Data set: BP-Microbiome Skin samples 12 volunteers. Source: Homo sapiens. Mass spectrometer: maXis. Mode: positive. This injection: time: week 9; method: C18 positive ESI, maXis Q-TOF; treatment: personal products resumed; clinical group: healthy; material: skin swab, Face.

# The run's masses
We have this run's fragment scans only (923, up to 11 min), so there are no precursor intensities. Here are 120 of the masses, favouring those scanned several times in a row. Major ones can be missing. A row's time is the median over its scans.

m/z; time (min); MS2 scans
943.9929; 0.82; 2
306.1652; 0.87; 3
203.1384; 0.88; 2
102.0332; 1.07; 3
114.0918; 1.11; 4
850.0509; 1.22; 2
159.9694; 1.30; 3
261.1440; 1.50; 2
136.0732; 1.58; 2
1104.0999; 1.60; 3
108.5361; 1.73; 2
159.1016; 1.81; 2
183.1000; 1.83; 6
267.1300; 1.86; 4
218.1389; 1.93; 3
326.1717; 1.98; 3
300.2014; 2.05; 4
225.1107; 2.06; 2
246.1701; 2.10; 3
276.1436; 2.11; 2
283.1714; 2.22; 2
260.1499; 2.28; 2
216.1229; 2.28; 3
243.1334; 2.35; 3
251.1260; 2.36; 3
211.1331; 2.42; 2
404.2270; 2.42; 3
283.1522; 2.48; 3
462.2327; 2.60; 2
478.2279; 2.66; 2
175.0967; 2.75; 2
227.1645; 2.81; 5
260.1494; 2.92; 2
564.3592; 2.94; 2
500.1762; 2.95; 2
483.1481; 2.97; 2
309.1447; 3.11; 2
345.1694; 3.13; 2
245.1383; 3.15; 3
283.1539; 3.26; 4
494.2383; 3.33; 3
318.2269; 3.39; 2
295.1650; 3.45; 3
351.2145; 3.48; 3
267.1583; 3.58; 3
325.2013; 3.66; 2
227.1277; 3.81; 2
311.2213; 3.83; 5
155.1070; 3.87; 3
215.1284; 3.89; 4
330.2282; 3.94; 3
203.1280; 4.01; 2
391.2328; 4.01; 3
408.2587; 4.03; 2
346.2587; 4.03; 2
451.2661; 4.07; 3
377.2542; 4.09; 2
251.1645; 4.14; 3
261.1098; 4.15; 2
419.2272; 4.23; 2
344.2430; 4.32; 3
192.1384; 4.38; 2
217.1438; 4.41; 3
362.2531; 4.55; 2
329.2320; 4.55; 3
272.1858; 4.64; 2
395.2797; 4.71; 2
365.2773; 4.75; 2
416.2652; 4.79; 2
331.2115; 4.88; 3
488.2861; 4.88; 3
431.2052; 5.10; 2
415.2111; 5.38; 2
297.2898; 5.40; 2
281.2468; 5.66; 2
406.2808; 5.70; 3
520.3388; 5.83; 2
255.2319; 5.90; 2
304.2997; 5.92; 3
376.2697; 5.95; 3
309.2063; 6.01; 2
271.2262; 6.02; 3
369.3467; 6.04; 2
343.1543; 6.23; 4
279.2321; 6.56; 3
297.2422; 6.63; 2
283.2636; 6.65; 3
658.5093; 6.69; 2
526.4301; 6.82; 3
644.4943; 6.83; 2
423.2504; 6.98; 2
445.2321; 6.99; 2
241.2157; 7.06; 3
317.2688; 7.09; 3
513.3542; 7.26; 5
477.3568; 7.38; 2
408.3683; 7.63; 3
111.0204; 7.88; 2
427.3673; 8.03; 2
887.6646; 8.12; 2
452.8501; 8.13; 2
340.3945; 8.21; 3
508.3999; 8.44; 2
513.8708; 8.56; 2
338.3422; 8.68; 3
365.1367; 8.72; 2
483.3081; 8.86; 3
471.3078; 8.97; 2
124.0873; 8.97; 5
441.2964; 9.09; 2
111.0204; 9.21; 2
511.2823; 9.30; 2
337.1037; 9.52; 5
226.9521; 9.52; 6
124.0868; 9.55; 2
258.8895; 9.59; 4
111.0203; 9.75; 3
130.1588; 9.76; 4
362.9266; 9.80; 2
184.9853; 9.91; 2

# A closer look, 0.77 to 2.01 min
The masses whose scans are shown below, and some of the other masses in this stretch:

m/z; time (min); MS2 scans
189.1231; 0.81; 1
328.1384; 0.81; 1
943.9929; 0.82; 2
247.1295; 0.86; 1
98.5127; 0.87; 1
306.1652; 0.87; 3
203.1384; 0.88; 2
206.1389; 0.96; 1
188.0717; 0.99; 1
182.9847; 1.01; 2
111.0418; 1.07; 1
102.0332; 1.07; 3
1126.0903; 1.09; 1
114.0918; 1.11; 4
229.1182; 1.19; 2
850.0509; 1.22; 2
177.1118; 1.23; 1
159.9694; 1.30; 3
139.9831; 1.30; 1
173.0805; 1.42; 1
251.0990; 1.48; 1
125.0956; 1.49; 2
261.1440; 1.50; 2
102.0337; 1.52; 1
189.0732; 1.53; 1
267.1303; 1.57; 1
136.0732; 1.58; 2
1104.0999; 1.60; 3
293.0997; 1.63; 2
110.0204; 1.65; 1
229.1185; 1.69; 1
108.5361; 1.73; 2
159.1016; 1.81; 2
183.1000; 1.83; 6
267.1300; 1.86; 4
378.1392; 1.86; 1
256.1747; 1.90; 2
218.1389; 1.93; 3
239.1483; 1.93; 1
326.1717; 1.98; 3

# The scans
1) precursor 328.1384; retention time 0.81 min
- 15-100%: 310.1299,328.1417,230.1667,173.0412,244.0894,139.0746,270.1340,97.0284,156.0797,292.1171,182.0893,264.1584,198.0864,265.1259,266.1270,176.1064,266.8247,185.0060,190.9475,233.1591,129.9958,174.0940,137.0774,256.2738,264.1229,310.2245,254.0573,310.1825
Neutral losses: 2 H2O to 292.1171, CH2O2 + H2O to 264.1229.

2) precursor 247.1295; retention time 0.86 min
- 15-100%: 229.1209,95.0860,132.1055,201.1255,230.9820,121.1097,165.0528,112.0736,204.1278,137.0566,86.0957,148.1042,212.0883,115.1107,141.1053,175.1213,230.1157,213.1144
Small ions: 95.0860 C7H11+, 86.0957 C5H12N+. Often a marker: 86.0957 (leucine or isoleucine immonium); isomers are possible.

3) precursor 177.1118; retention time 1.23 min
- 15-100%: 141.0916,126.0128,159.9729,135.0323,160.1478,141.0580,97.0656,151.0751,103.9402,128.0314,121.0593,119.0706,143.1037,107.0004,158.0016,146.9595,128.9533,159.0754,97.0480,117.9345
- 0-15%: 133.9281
Best ion formula, uncertain: C8H17O4+. Some main peaks are unassigned, so the spectrum may be mixed.

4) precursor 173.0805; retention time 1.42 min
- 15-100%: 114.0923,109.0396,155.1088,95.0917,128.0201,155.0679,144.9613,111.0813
Small ions: 111.0813 C7H11O+.

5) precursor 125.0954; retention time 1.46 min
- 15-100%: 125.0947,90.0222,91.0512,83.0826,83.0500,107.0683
Best ion formula, uncertain: C8H13O+. Another ion of the same compound would help confirm this.

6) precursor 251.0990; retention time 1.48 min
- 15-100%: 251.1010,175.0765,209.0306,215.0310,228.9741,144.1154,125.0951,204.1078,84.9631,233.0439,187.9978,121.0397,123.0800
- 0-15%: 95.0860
Best ion formula, uncertain: C10H16N2NaO4+. Another ion of the same compound would help confirm this.

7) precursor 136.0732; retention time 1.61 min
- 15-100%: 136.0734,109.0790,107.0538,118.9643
The ion is C6H11NNaO+. Another ion of the same compound would help confirm this.

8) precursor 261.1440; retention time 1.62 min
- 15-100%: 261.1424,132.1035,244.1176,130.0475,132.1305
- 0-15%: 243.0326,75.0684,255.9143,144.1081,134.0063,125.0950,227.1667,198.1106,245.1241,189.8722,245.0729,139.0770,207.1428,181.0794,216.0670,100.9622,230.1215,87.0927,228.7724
Best ion formula, uncertain: C11H21N2O5+.

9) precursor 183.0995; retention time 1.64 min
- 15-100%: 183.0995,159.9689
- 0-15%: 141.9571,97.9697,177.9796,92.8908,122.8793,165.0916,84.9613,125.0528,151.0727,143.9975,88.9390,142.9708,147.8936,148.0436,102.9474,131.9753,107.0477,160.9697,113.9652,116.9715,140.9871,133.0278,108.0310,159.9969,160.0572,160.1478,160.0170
Likely inorganic or metal-containing ion. This scan alone may not settle the call.

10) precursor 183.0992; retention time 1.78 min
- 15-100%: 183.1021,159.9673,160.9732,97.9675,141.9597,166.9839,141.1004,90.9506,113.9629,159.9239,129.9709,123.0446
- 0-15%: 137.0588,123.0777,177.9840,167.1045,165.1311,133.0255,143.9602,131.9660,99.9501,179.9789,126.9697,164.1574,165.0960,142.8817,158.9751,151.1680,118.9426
Likely inorganic or metal-containing ion. This scan alone may not settle the call.

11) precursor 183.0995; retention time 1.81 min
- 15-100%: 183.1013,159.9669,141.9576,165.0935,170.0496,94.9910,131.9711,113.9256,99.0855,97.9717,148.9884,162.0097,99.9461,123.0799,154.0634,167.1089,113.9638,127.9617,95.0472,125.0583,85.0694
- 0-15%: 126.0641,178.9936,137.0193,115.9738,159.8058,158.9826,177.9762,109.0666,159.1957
Likely inorganic or metal-containing ion. This scan alone may not settle the call.

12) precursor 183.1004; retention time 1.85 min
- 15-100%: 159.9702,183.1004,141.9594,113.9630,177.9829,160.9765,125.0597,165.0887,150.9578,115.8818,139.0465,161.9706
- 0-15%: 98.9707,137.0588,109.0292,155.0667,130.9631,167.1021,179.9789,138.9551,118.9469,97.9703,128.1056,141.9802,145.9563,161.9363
The ion is C10H15O3+. This scan alone may not settle the call. Some main peaks are unassigned, so the spectrum may be mixed.

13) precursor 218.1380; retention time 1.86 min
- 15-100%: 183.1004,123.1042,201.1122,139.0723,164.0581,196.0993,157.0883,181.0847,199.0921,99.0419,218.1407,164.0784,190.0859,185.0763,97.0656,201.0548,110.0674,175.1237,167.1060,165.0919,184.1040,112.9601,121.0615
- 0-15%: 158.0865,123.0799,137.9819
Best ion formula, uncertain: C10H20NO4+. Some main peaks are unassigned, so the spectrum may be mixed.

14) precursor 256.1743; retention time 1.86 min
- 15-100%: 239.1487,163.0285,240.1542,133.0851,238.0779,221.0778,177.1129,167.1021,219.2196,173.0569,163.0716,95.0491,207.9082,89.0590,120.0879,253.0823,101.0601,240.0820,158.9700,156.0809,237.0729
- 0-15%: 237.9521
The ion is C10H26NO6+. This scan alone may not settle the call. Some main peaks are unassigned, so the spectrum may be mixed.

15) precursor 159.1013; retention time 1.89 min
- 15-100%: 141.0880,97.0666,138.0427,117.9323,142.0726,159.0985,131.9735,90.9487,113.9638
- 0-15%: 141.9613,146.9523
The ion is C8H15O3+. This scan alone may not settle the call.

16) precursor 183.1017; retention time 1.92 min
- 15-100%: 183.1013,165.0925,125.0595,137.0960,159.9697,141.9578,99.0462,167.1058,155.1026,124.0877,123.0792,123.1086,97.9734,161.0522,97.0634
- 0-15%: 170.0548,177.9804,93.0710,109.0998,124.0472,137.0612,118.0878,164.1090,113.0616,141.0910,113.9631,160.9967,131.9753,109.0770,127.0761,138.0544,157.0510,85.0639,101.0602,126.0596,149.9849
The ion is C10H15O3+.

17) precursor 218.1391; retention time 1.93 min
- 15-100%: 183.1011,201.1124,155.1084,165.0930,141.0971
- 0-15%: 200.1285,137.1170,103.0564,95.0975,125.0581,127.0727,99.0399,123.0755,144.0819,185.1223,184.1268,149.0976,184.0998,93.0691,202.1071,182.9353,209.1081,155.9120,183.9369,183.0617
The ion is C10H20NO4+. This scan alone may not settle the call.

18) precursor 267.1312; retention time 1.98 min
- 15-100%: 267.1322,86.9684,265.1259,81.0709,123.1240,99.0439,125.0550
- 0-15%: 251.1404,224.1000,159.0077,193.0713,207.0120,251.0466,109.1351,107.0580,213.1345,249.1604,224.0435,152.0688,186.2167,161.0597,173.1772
Small ions: 81.0709 C6H9+.

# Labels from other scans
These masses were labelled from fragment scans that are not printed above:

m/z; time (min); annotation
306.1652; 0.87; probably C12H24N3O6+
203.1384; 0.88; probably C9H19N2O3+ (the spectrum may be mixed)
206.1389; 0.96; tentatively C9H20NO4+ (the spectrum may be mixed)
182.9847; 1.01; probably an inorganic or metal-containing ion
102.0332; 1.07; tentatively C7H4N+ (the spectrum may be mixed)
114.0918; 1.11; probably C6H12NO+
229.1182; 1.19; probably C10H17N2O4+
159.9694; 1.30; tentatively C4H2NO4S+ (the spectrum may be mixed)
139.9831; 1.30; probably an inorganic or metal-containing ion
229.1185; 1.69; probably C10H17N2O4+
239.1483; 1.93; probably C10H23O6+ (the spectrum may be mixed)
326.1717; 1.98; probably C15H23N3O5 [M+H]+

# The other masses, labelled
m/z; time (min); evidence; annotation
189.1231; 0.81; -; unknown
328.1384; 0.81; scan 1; unknown
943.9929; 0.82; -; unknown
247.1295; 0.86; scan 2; unknown
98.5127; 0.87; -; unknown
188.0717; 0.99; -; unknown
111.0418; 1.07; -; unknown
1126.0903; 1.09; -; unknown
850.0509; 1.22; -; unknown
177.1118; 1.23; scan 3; tentatively C8H17O4+ (the spectrum may be mixed)
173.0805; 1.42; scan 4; unknown
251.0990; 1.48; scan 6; tentatively C10H16N2NaO4+
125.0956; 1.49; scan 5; tentatively C8H13O+
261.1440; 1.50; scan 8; tentatively C11H21N2O5+
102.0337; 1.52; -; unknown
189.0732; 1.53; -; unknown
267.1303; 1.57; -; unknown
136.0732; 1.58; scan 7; probably C6H11NNaO+
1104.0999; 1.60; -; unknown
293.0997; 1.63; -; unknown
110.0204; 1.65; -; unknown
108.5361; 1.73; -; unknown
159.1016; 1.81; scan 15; probably C8H15O3+
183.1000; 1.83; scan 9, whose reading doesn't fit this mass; unknown
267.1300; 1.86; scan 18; unknown
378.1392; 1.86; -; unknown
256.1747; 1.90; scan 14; probably C10H26NO6+ (the spectrum may be mixed), in a PEG-type series, so probably a contaminant
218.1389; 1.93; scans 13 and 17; tentatively C10H20NO4+ (the spectrum may be mixed)